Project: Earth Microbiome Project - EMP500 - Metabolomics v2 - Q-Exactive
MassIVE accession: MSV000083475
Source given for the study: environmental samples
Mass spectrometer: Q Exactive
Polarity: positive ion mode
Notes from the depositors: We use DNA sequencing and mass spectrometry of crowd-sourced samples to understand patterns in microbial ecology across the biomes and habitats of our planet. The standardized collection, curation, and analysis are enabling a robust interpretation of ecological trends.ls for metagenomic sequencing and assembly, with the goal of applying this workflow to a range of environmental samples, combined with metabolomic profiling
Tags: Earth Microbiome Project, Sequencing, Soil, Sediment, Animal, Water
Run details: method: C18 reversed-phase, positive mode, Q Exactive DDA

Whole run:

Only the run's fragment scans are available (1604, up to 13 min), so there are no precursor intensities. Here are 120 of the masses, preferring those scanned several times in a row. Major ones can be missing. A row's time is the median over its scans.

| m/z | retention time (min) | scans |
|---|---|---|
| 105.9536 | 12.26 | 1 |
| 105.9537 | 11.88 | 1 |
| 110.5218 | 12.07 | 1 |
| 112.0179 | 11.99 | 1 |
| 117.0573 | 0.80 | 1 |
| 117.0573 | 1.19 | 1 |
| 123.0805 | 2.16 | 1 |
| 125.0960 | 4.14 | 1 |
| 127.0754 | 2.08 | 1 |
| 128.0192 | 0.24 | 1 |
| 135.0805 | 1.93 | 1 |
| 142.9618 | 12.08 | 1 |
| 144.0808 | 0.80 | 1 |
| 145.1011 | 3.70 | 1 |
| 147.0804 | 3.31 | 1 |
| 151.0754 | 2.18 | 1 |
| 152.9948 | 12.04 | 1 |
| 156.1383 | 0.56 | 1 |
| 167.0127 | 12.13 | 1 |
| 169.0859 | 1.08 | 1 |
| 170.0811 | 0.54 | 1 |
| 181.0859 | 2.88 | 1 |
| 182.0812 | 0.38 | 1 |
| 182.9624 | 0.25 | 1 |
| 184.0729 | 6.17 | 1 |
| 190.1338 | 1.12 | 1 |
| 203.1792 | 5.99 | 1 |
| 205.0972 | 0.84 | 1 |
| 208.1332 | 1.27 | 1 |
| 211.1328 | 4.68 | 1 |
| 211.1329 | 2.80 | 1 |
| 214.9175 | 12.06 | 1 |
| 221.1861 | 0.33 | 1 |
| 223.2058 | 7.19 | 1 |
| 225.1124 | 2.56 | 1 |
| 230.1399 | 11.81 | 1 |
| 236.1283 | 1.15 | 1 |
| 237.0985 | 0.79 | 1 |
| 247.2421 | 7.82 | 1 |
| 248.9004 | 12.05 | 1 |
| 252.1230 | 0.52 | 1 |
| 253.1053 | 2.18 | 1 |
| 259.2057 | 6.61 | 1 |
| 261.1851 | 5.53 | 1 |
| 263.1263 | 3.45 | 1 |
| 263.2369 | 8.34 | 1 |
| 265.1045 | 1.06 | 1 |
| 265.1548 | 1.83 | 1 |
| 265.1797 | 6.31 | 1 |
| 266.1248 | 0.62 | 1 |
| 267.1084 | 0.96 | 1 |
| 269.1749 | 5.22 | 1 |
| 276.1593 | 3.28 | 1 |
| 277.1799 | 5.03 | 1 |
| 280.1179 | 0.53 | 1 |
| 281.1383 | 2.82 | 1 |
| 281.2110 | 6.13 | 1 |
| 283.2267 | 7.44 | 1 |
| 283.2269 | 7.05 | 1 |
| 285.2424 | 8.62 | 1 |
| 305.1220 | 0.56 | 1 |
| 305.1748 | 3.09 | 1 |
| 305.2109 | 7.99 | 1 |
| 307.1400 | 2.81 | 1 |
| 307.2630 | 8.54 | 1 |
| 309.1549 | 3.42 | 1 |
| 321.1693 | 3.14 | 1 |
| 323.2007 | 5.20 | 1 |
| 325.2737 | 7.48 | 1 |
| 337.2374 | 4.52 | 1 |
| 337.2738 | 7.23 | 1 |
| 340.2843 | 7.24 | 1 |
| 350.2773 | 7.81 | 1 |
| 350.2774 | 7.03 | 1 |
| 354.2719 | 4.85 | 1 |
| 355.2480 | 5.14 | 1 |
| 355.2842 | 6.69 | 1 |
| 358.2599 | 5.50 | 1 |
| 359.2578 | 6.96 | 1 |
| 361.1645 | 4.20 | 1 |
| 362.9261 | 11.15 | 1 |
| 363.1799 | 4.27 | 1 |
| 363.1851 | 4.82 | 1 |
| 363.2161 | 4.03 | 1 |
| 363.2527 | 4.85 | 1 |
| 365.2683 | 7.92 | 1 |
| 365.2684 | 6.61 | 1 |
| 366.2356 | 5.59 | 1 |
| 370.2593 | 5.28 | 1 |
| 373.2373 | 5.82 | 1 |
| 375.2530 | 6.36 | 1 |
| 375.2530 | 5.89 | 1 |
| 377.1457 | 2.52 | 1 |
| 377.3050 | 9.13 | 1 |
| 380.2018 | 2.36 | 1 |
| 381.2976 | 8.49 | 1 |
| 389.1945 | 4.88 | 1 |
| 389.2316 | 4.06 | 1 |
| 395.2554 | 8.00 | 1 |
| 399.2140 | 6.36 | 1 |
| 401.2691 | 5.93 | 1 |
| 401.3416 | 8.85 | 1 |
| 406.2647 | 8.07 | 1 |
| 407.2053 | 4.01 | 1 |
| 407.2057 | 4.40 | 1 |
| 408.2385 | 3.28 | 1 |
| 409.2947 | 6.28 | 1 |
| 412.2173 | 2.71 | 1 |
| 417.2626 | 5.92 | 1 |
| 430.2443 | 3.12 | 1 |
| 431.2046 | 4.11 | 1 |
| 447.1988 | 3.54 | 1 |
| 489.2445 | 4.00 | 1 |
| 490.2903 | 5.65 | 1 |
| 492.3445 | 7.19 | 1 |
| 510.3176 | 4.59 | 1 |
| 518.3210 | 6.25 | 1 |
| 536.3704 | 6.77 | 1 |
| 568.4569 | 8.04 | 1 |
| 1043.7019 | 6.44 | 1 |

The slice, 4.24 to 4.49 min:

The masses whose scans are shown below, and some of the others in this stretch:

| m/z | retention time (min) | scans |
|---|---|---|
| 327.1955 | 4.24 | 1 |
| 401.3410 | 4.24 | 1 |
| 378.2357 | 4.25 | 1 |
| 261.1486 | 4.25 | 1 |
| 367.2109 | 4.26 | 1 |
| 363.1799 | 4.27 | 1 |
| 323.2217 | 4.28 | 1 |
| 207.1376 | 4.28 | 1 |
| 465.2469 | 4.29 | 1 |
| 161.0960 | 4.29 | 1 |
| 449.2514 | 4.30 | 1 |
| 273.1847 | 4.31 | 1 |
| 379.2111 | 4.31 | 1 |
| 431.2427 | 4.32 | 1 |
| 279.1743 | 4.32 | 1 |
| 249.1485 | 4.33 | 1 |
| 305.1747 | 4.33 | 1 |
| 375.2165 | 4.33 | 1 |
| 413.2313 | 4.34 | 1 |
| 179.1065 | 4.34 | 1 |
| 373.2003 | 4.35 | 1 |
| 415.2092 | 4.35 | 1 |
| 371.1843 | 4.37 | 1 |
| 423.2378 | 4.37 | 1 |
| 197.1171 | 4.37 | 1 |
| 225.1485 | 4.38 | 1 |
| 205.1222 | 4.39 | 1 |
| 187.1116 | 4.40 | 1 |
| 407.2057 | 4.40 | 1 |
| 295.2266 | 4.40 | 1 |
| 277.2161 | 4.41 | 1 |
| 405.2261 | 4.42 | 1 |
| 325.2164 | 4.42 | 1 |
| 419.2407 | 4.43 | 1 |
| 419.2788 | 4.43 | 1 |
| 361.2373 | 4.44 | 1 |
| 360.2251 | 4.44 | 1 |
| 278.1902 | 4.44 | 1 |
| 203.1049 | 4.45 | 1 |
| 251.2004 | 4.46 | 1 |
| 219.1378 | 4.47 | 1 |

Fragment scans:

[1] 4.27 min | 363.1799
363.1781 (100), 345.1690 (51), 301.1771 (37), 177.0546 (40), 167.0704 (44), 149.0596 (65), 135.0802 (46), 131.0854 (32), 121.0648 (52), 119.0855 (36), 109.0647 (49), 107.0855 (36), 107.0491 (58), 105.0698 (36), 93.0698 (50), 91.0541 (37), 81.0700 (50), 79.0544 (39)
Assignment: The ion is C20H27O6+. Estimated probability 1.00.
Annotated peaks:
  79.0544 C6H7+
  81.0700 C6H9+
  91.0541 C7H7+
  93.0698 C7H9+
  105.0698 C8H9+
  107.0491 C7H7O+
  107.0855 C8H11+
  109.0647 C7H9O+
  119.0855 C9H11+
  121.0648 C8H9O+
  149.0596 C9H9O2+
  167.0704 C9H11O3+
  177.0546 C10H9O3+
  345.1690 C20H25O5+ (H2O lost)
  363.1781 precursor

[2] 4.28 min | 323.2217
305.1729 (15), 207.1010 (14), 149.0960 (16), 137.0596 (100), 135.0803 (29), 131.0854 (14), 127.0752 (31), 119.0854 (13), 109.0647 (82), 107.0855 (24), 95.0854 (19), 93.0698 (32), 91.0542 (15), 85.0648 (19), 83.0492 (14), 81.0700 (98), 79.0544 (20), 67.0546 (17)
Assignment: The ion is C19H31O4+. Estimated probability 0.98.
Annotated peaks:
  67.0546 C5H7+
  79.0544 C6H7+
  81.0700 C6H9+
  83.0492 C5H7O+
  85.0648 C5H9O+
  91.0542 C7H7+
  93.0698 C7H9+
  95.0854 C7H11+
  107.0855 C8H11+
  109.0647 C7H9O+
  119.0854 C9H11+
  127.0752 C7H11O2+
  137.0596 C8H9O2+
  149.0960 C10H13O+
  207.1010 C12H15O3+

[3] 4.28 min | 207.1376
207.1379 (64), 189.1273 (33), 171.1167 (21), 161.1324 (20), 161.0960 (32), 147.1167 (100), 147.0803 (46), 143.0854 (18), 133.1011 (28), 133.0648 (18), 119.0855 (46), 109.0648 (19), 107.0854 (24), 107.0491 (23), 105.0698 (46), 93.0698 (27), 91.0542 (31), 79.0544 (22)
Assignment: The ion is C13H19O2+. Estimated probability 1.00.
Annotated peaks:
  79.0544 C6H7+
  91.0542 C7H7+
  93.0698 C7H9+
  105.0698 C8H9+
  107.0491 C7H7O+
  107.0854 C8H11+
  109.0648 C7H9O+ (C6H10O lost)
  119.0855 C9H11+ (C4H8O2 lost)
  133.0648 C9H9O+ (C4H10O lost)
  143.0854 C11H11+
  147.0803 C10H11O+ (C3H8O lost)
  147.1167 C11H15+ (C2H4O2 lost)
  161.0960 C11H13O+ (C2H6O lost)
  161.1324 C12H17+ (CH2O2 lost)
  171.1167 C13H15+ (2 H2O lost)
  189.1273 C13H17O+ (H2O lost)
  207.1379 precursor

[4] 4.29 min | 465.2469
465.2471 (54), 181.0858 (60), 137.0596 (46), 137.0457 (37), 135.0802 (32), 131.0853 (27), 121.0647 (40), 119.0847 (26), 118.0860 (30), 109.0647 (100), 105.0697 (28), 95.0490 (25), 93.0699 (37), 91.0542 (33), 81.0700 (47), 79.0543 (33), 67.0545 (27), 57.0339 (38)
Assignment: Ion formula probably C25H37O8+. Estimated probability 0.53.
Annotated peaks:
  57.0339 C3H5O+
  67.0545 C5H7+
  79.0543 C6H7+
  81.0700 C6H9+
  91.0542 C7H7+
  93.0699 C7H9+
  95.0490 C6H7O+
  105.0697 C8H9+
  109.0647 C7H9O+
  119.0847 C9H11+
  121.0647 C8H9O+
  137.0596 C8H9O2+
  181.0858 C10H13O3+
  465.2471 precursor

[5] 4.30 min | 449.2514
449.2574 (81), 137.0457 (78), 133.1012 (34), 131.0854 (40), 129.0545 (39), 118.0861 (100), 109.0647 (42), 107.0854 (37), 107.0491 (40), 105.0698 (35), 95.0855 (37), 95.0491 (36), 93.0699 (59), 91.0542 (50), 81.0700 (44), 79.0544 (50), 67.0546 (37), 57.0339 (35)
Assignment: Fragments with one fitting formula: 137.0457 C5H5N4O+, 129.0545 C6H9O3+, 118.0861 C5H12NO2+, 109.0647 C7H9O+, 107.0854 C8H11+, 107.0491 C7H7O+, 105.0698 C8H9+, 95.0855 C7H11+, 95.0491 C6H7O+, 93.0699 C7H9+, 91.0542 C7H7+, 81.0700 C6H9+, 79.0544 C6H7+, 67.0546 C5H7+, 57.0339 C3H5O+. No confident formula. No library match.

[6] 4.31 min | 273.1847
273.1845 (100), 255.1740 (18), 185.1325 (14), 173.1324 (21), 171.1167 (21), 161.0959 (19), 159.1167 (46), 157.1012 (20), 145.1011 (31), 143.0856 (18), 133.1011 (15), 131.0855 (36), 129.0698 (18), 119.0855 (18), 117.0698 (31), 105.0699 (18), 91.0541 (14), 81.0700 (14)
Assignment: The ion is C18H25O2+. Estimated probability 1.00.
Annotated peaks:
  81.0700 C6H9+
  91.0541 C7H7+
  105.0699 C8H9+
  117.0698 C9H9+
  119.0855 C9H11+
  129.0698 C10H9+
  143.0856 C11H11+
  157.1012 C12H13+
  159.1167 C12H15+
  161.0959 C11H13O+
  171.1167 C13H15+
  173.1324 C13H17+
  185.1325 C14H17+ (C4H8O2 lost)
  255.1740 C18H23O+ (H2O lost)
  273.1845 precursor

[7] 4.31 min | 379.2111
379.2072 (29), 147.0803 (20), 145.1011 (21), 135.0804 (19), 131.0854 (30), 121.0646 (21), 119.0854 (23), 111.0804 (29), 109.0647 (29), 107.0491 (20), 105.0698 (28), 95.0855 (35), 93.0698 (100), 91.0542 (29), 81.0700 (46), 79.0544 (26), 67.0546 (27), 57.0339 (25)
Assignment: Likely formula C21H30O6 ([M+H]+, ion C21H31O6+). Estimated probability 0.74.
Annotated peaks:
  57.0339 C3H5O+
  67.0546 C5H7+
  79.0544 C6H7+
  81.0700 C6H9+
  91.0542 C7H7+
  93.0698 C7H9+
  95.0855 C7H11+
  105.0698 C8H9+
  107.0491 C7H7O+
  109.0647 C7H9O+
  111.0804 C7H11O+
  119.0854 C9H11+
  121.0646 C8H9O+
  147.0803 C10H11O+
  379.2072 precursor

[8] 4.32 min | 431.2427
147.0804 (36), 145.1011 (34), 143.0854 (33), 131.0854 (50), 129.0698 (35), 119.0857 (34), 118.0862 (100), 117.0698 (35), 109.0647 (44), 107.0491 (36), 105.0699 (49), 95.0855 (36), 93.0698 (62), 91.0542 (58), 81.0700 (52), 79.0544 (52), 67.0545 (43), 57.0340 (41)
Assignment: Ion formula probably C25H35O6+. Another ion of the same compound would help confirm this. Estimated probability 0.63.
Annotated peaks:
  57.0340 C3H5O+
  67.0545 C5H7+
  79.0544 C6H7+
  81.0700 C6H9+
  91.0542 C7H7+
  93.0698 C7H9+
  95.0855 C7H11+
  105.0699 C8H9+
  107.0491 C7H7O+
  109.0647 C7H9O+
  117.0698 C9H9+
  119.0857 C9H11+
  129.0698 C10H9+
  143.0854 C11H11+
  147.0804 C10H11O+

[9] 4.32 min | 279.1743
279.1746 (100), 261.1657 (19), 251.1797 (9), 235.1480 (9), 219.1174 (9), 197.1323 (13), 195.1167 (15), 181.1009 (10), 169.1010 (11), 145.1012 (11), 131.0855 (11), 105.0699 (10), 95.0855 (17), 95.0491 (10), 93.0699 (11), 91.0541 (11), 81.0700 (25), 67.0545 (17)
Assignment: The ion is C20H23O+. Estimated probability 0.99.
Annotated peaks:
  67.0545 C5H7+
  81.0700 C6H9+
  91.0541 C7H7+
  93.0699 C7H9+
  95.0491 C6H7O+
  95.0855 C7H11+
  105.0699 C8H9+
  169.1010 C13H13+
  181.1009 C14H13+ (C6H10O lost)
  195.1167 C15H15+ (C5H8O lost)
  197.1323 C15H17+ (C5H6O lost)
  219.1174 C17H15+ (C3H8O lost)
  235.1480 C18H19+ (C2H4O lost)
  251.1797 C19H23+ (CO lost)
  279.1746 precursor

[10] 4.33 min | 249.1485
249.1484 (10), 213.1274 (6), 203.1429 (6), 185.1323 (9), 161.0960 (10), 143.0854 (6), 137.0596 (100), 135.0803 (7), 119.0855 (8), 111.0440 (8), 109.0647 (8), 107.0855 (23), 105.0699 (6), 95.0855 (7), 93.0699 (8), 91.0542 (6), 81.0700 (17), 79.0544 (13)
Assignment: Likely formula C15H20O3 ([M+H]+, ion C15H21O3+). Estimated probability 0.79.
Annotated peaks:
  79.0544 C6H7+
  81.0700 C6H9+
  91.0542 C7H7+
  93.0699 C7H9+
  95.0855 C7H11+
  105.0699 C8H9+
  107.0855 C8H11+
  109.0647 C7H9O+
  111.0440 C6H7O2+
  119.0855 C9H11+
  137.0596 C8H9O2+
  143.0854 C11H11+
  161.0960 C11H13O+ (C4H8O2 lost)
  185.1323 C14H17+ (CH2O2 + H2O lost)
  203.1429 C14H19O+ (CH2O2 lost)
  213.1274 C15H17O+ (2 H2O lost)
  249.1484 precursor

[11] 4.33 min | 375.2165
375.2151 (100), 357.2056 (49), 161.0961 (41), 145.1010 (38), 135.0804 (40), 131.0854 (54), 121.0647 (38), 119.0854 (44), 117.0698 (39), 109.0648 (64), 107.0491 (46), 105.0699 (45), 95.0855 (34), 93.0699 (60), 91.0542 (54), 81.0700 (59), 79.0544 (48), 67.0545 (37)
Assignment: The ion is C22H31O5+. Estimated probability 1.00.
Annotated peaks:
  67.0545 C5H7+
  79.0544 C6H7+
  81.0700 C6H9+
  91.0542 C7H7+
  93.0699 C7H9+
  95.0855 C7H11+
  105.0699 C8H9+
  107.0491 C7H7O+
  109.0648 C7H9O+
  117.0698 C9H9+
  119.0854 C9H11+
  121.0647 C8H9O+
  161.0961 C11H13O+
  357.2056 C22H29O4+ (H2O lost)
  375.2151 precursor

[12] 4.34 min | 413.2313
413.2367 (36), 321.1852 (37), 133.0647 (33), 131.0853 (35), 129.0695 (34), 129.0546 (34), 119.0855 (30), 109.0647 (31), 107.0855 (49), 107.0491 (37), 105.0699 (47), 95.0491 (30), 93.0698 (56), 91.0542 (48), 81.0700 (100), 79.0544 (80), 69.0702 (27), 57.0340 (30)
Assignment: Ion formula probably C25H33O5+. Estimated probability 0.66.
Annotated peaks:
  57.0340 C3H5O+
  69.0702 C5H9+
  79.0544 C6H7+
  81.0700 C6H9+
  91.0542 C7H7+
  93.0698 C7H9+
  95.0491 C6H7O+
  105.0699 C8H9+
  107.0491 C7H7O+
  107.0855 C8H11+
  109.0647 C7H9O+
  119.0855 C9H11+
  129.0546 C6H9O3+
  129.0695 C10H9+
  133.0647 C9H9O+
  321.1852 C22H25O2+ (C3H8O3 lost)
  413.2367 precursor

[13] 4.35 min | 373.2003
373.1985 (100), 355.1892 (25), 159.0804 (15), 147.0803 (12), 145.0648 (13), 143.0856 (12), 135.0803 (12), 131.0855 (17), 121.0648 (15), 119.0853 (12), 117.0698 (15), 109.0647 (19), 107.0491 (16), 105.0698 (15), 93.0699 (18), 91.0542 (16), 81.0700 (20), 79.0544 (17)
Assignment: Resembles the [M+H]+ spectrum of Canrenoic acid (CC12CCC(=O)C=C1C=CC1C2CCC2(C)C1CCC2(O)CCC(=O)O, m/z 359.2217); the precursor differs by +O -H2. Ion C22H29O5+, neutral C22H28O5. The link is tentative.
Annotated peaks:
  79.0544 C6H7+
  81.0700 C6H9+
  91.0542 C7H7+
  93.0699 C7H9+
  105.0698 C8H9+
  107.0491 C7H7O+
  109.0647 C7H9O+
  117.0698 C9H9+
  119.0853 C9H11+
  121.0648 C8H9O+
  143.0856 C11H11+
  145.0648 C10H9O+
  147.0803 C10H11O+
  159.0804 C11H11O+
  373.1985 precursor

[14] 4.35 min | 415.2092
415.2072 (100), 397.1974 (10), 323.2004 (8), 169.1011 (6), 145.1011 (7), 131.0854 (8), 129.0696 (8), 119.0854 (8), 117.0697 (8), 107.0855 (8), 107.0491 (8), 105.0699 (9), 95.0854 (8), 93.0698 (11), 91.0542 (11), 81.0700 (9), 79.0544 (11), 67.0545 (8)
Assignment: Ion formula probably C22H32NaO6+. Estimated probability 0.80.
Annotated peaks:
  67.0545 C5H7+
  79.0544 C6H7+
  81.0700 C6H9+
  91.0542 C7H7+
  93.0698 C7H9+
  95.0854 C7H11+
  105.0699 C8H9+
  107.0491 C7H7O+
  107.0855 C8H11+
  117.0697 C9H9+
  119.0854 C9H11+
  129.0696 C10H9+
  169.1011 C13H13+
  323.2004 C22H27O2+
  397.1974 C22H30NaO5+ (H2O lost)
  415.2072 precursor

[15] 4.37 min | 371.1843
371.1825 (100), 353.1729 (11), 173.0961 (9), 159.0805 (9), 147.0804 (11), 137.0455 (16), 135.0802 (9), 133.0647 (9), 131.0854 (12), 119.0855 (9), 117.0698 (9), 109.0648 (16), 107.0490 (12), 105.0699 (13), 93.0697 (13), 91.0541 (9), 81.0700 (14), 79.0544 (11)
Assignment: Ion formula probably C20H28NaO5+. Estimated probability 0.64.
Annotated peaks:
  79.0544 C6H7+
  81.0700 C6H9+
  91.0541 C7H7+
  93.0697 C7H9+
  105.0699 C8H9+
  107.0490 C7H7O+
  109.0648 C7H9O+
  117.0698 C9H9+
  119.0855 C9H11+
  133.0647 C9H9O+
  147.0804 C10H11O+
  159.0805 C11H11O+
  173.0961 C12H13O+
  353.1729 C20H26NaO4+ (H2O lost)
  371.1825 precursor

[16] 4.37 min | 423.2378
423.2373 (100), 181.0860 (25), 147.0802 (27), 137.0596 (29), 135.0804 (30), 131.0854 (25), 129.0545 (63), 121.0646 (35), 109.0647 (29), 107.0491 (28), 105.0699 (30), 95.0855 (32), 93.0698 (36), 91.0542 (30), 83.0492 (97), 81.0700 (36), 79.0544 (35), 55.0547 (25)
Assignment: Ion formula probably C23H35O7+. Estimated probability 0.69.
Annotated peaks:
  55.0547 C4H7+
  79.0544 C6H7+
  81.0700 C6H9+
  83.0492 C5H7O+
  91.0542 C7H7+
  93.0698 C7H9+
  95.0855 C7H11+
  105.0699 C8H9+
  107.0491 C7H7O+
  109.0647 C7H9O+
  121.0646 C8H9O+
  129.0545 C6H9O3+
  137.0596 C8H9O2+
  147.0802 C10H11O+
  181.0860 C10H13O3+
  423.2373 precursor

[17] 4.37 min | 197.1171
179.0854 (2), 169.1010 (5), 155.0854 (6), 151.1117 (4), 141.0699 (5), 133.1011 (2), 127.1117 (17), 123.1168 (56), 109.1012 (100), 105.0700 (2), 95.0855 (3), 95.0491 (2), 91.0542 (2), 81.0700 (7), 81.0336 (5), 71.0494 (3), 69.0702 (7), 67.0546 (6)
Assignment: The ion is C11H17O3+. Estimated probability 0.99.
Annotated peaks:
  67.0546 C5H7+
  69.0702 C5H9+
  81.0336 C5H5O+
  81.0700 C6H9+
  109.1012 C8H13+ (C3H4O3 lost)
  123.1168 C9H15+ (C2H2O3 lost)
  127.1117 C8H15O+ (C3H2O2 lost)

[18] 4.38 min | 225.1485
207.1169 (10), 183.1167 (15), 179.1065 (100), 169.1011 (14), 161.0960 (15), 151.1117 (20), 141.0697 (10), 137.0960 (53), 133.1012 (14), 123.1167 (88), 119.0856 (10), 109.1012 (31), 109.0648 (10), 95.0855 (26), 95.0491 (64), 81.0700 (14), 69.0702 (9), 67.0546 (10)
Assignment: The ion is C13H21O3+. Estimated probability 1.00.
Annotated peaks:
  67.0546 C5H7+
  69.0702 C5H9+
  81.0700 C6H9+
  95.0491 C6H7O+
  95.0855 C7H11+
  109.0648 C7H9O+
  109.1012 C8H13+
  119.0856 C9H11+
  123.1167 C9H15+
  137.0960 C9H13O+ (C4H8O2 lost)
  141.0697 C11H9+
  151.1117 C10H15O+ (C3H6O2 lost)
  161.0960 C11H13O+
  179.1065 C11H15O2+ (C2H6O lost)

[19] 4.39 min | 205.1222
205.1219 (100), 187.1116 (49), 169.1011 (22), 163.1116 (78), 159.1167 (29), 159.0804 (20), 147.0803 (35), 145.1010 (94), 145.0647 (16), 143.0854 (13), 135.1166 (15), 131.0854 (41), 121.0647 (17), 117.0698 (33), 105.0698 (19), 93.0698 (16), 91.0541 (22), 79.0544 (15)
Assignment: The ion is C13H17O2+. Estimated probability 1.00.
Annotated peaks:
  79.0544 C6H7+
  91.0541 C7H7+
  93.0698 C7H9+
  105.0698 C8H9+
  117.0698 C9H9+ (C4H8O2 lost)
  121.0647 C8H9O+ (C5H8O lost)
  135.1166 C10H15+ (C3H2O2 lost)
  143.0854 C11H11+ (C2H6O2 lost)
  145.0647 C10H9O+ (C3H8O lost)
  147.0803 C10H11O+ (C3H6O lost)
  159.0804 C11H11O+ (C2H6O lost)
  159.1167 C12H15+ (CH2O2 lost)
  163.1116 C11H15O+ (C2H2O lost)
  169.1011 C13H13+ (2 H2O lost)
  187.1116 C13H15O+ (H2O lost)
  205.1219 precursor

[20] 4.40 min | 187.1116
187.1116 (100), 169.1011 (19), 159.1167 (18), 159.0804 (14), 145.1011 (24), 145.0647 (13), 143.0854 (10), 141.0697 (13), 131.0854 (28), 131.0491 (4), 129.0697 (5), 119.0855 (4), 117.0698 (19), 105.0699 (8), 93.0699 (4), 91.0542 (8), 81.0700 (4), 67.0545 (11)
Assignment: The ion is C13H15O+. Estimated probability 0.99.
Annotated peaks:
  67.0545 C5H7+
  81.0700 C6H9+
  91.0542 C7H7+ (C6H8O lost)
  93.0699 C7H9+ (C6H6O lost)
  105.0699 C8H9+ (C5H6O lost)
  117.0698 C9H9+ (C4H6O lost)
  119.0855 C9H11+ (C4H4O lost)
  129.0697 C10H9+ (C3H6O lost)
  131.0491 C9H7O+ (C4H8 lost)
  141.0697 C11H9+ (C2H6O lost)
  143.0854 C11H11+ (C2H4O lost)
  145.0647 C10H9O+ (C3H6 lost)
  159.0804 C11H11O+ (C2H4 lost)
  159.1167 C12H15+ (CO lost)
  169.1011 C13H13+ (H2O lost)
  187.1116 precursor

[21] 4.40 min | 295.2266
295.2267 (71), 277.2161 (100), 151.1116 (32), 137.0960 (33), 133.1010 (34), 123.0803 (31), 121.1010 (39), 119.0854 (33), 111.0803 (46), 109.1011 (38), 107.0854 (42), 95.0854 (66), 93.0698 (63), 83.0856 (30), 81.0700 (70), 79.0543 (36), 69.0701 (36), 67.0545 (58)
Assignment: The ion is C18H31O3+. Estimated probability 1.00.
Annotated peaks:
  67.0545 C5H7+
  69.0701 C5H9+
  79.0543 C6H7+
  81.0700 C6H9+
  83.0856 C6H11+
  93.0698 C7H9+
  95.0854 C7H11+
  107.0854 C8H11+
  109.1011 C8H13+
  111.0803 C7H11O+
  119.0854 C9H11+
  123.0803 C8H11O+
  137.0960 C9H13O+
  151.1116 C10H15O+
  277.2161 C18H29O2+ (H2O lost)
  295.2267 precursor

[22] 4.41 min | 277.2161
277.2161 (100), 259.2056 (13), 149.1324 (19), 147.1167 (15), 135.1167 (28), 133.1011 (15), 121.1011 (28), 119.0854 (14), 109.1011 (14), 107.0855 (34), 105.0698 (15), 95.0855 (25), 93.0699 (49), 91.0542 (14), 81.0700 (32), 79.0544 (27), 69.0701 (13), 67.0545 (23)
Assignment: The ion is C18H29O2+. Estimated probability 1.00.
Annotated peaks:
  67.0545 C5H7+
  69.0701 C5H9+
  79.0544 C6H7+
  81.0700 C6H9+
  91.0542 C7H7+
  93.0699 C7H9+
  95.0855 C7H11+
  105.0698 C8H9+
  107.0855 C8H11+
  109.1011 C8H13+
  119.0854 C9H11+
  135.1167 C10H15+
  147.1167 C11H15+
  149.1324 C11H17+
  259.2056 C18H27O+ (H2O lost)
  277.2161 precursor

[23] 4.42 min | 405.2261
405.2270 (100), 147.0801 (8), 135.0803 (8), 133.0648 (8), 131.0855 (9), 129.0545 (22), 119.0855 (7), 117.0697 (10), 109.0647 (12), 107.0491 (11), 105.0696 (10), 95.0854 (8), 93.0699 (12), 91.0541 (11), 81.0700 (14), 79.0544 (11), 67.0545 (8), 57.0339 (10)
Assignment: Ion formula probably C23H33O6+. Estimated probability 0.66.
Annotated peaks:
  57.0339 C3H5O+
  67.0545 C5H7+
  79.0544 C6H7+
  81.0700 C6H9+
  91.0541 C7H7+
  93.0699 C7H9+
  95.0854 C7H11+
  105.0696 C8H9+
  107.0491 C7H7O+
  109.0647 C7H9O+
  117.0697 C9H9+
  119.0855 C9H11+
  129.0545 C6H9O3+
  133.0648 C9H9O+
  147.0801 C10H11O+
  405.2270 precursor

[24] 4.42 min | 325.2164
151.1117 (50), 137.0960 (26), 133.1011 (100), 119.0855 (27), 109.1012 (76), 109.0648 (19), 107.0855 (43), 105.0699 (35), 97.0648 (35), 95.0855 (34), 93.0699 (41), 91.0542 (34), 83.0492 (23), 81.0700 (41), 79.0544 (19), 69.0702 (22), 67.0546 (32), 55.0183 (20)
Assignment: The ion is C22H29O2+. Estimated probability 0.99.
Annotated peaks:
  55.0183 C3H3O+
  67.0546 C5H7+
  69.0702 C5H9+
  79.0544 C6H7+
  81.0700 C6H9+
  83.0492 C5H7O+
  91.0542 C7H7+
  93.0699 C7H9+
  95.0855 C7H11+
  97.0648 C6H9O+
  105.0699 C8H9+
  107.0855 C8H11+
  109.0648 C7H9O+
  109.1012 C8H13+
  119.0855 C9H11+
  137.0960 C9H13O+
  151.1117 C10H15O+

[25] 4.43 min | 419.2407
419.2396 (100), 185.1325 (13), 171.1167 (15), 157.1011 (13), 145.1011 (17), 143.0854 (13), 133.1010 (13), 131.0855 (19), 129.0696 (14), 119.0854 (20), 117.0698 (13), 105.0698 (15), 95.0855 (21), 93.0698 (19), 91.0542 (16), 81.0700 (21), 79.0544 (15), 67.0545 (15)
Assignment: Ion formula probably C22H36NaO6+. Estimated probability 0.70.
Annotated peaks:
  67.0545 C5H7+
  79.0544 C6H7+
  81.0700 C6H9+
  91.0542 C7H7+
  93.0698 C7H9+
  95.0855 C7H11+
  105.0698 C8H9+
  117.0698 C9H9+
  119.0854 C9H11+
  129.0696 C10H9+
  143.0854 C11H11+
  157.1011 C12H13+
  171.1167 C13H15+
  185.1325 C14H17+
  419.2396 precursor

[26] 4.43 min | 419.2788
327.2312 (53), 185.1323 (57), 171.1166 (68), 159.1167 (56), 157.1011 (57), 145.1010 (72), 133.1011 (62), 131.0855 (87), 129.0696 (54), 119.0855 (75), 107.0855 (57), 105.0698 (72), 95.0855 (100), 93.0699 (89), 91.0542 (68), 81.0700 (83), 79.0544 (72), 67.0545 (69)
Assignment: The ion is C25H39O5+. Estimated probability 1.00.
Annotated peaks:
  67.0545 C5H7+
  79.0544 C6H7+
  81.0700 C6H9+
  91.0542 C7H7+
  93.0699 C7H9+
  95.0855 C7H11+
  105.0698 C8H9+
  107.0855 C8H11+
  119.0855 C9H11+
  129.0696 C10H9+
  157.1011 C12H13+
  159.1167 C12H15+
  171.1166 C13H15+
  185.1323 C14H17+
  327.2312 C22H31O2+ (C3H8O3 lost)

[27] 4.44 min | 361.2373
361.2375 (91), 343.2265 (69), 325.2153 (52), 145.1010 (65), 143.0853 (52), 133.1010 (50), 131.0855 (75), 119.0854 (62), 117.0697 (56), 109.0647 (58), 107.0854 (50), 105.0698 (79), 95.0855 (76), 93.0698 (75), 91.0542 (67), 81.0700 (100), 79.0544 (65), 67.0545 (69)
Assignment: The ion is C22H33O4+. Estimated probability 1.00.
Candidates for C22H32O4 [M+H]+, with the chance of each:
  15% Iloprost, CC#CCC(C)C(O)C=CC1C(O)CC2CC(=CCCCC(=O)O)CC21
  85% none of these
Annotated peaks:
  67.0545 C5H7+
  79.0544 C6H7+
  81.0700 C6H9+
  91.0542 C7H7+
  93.0698 C7H9+
  95.0855 C7H11+
  105.0698 C8H9+
  107.0854 C8H11+
  109.0647 C7H9O+
  117.0697 C9H9+
  119.0854 C9H11+
  143.0853 C11H11+
  325.2153 C22H29O2+ (2 H2O lost)
  343.2265 C22H31O3+ (H2O lost)
  361.2375 precursor

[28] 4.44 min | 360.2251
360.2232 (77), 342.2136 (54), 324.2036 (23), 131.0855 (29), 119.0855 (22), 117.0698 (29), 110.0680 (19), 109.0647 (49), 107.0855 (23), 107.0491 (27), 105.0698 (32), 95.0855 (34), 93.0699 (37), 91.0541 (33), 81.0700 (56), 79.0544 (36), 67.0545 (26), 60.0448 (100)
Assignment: The ion is C22H31O4+. What was isolated is the M+1 isotope of that ion. Estimated probability 0.96.

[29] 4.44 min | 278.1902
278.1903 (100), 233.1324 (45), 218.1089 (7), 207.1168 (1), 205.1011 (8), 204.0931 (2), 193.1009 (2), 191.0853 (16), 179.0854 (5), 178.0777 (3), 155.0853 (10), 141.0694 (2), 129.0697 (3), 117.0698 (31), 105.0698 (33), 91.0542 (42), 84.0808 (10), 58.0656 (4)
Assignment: [M+H]+ of Amitriptyline (C20H23N); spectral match. CN(C)CCC=C1c2ccccc2CCc2ccccc21. Belongs to Benzenoids > Dibenzocycloheptenes.
Annotated peaks:
  58.0656 C3H8N+ dimethyliminium
  84.0808 C5H10N+
  91.0542 C7H7+ benzyl/tropylium
  105.0698 C8H9+
  117.0698 C9H9+
  129.0697 C10H9+
  141.0694 C11H9+
  155.0853 C12H11+
  179.0854 C14H11+ (C6H13N lost)
  191.0853 C15H11+ (C5H13N lost)
  193.1009 C15H13+ (C5H11N lost)
  205.1011 C16H13+ (piece *C=C1c2ccccc2CCc2ccccc21)
  207.1168 C16H15+ (piece *C=C1c2ccccc2CCc2ccccc21)
  218.1089 C17H14+•
  233.1324 C18H17+ (C2H7N lost)
  278.1903 precursor

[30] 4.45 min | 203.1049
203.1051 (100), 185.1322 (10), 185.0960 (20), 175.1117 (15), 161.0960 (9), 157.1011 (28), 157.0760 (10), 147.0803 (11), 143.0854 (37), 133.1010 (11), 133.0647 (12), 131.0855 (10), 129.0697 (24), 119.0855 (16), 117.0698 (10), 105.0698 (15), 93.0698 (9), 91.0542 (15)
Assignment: Ion formula probably C11H16NaO2+. This scan alone may not settle the call. Estimated probability 0.89.
Annotated peaks:
  91.0542 C7H7+
  93.0698 C7H9+
  105.0698 C8H9+ (C3H7NaO2 lost)
  117.0698 C9H9+
  119.0855 C9H11+ (C2H5NaO2 lost)
  129.0697 C10H9+
  133.0647 C9H9O+
  143.0854 C11H11+
  147.0803 C10H11O+
  161.0960 C11H13O+
  203.1051 precursor

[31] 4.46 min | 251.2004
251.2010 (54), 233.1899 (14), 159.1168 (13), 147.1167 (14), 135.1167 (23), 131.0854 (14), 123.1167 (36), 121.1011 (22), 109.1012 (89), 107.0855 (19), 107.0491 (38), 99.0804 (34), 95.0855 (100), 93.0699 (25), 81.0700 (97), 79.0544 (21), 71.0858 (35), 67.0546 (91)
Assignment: The ion is C16H27O2+. Estimated probability 1.00. Likely class: Fatty Acyls.
Annotated peaks:
  67.0546 C5H7+
  71.0858 C5H11+
  79.0544 C6H7+
  81.0700 C6H9+
  93.0699 C7H9+
  95.0855 C7H11+
  99.0804 C6H11O+
  107.0491 C7H7O+
  107.0855 C8H11+
  109.1012 C8H13+
  123.1167 C9H15+
  135.1167 C10H15+
  147.1167 C11H15+
  233.1899 C16H25O+ (H2O lost)
  251.2010 precursor

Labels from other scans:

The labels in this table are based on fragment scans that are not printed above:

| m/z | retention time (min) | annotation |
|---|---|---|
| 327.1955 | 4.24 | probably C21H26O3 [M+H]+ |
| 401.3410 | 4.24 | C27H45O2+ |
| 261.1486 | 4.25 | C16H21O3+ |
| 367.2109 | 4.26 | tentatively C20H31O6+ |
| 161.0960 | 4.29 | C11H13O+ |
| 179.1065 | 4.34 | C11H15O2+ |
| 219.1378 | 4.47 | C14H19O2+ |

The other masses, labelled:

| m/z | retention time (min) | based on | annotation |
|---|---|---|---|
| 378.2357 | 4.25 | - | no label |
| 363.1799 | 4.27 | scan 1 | C20H27O6+ |
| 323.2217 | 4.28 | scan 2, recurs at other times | C19H31O4+ (perhaps background, or a peak's tail) |
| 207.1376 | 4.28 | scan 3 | C13H19O2+ |
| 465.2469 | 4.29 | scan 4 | tentatively C25H37O8+ |
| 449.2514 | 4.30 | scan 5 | no label |
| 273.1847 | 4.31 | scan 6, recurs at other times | C18H25O2+ (perhaps background, or a peak's tail) |
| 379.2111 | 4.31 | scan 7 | probably C21H30O6 [M+H]+ |
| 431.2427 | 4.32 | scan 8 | tentatively C25H35O6+ |
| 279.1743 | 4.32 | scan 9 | C20H23O+ |
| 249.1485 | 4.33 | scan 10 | probably C15H20O3 [M+H]+ |
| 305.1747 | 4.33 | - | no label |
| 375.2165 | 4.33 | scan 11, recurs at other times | C22H31O5+ (perhaps background, or a peak's tail) |
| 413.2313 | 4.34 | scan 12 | tentatively C25H33O5+ |
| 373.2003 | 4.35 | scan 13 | probably C22H28O5 [M+H]+ |
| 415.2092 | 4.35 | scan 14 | tentatively C22H32NaO6+ |
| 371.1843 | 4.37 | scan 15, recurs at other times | tentatively C20H28NaO5+ (perhaps background, or a peak's tail) |
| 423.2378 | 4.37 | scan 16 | tentatively C23H35O7+ |
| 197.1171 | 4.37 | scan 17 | C11H17O3+ |
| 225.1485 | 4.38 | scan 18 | C13H21O3+ |
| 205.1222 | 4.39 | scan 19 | C13H17O2+ |
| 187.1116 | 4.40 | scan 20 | C13H15O+ |
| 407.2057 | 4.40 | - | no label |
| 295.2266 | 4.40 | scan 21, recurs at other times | C18H31O3+ (perhaps background, or a peak's tail) |
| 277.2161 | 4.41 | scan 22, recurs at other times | C18H29O2+ (perhaps background, or a peak's tail) |
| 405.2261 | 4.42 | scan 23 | tentatively C23H33O6+ |
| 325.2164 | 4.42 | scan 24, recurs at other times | C22H29O2+ (perhaps background, or a peak's tail) |
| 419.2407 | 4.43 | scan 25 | tentatively C22H36NaO6+ |
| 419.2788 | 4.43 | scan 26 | C25H39O5+ |
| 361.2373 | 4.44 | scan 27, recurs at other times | C22H33O4+ (perhaps background, or a peak's tail) |
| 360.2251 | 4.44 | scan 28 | perhaps an isotope peak of C22H31O4+ |
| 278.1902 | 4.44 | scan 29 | putatively Amitriptyline, C20H23N [M+H]+ |
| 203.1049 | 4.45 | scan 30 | tentatively C11H16NaO2+ |
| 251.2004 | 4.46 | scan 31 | C16H27O2+ |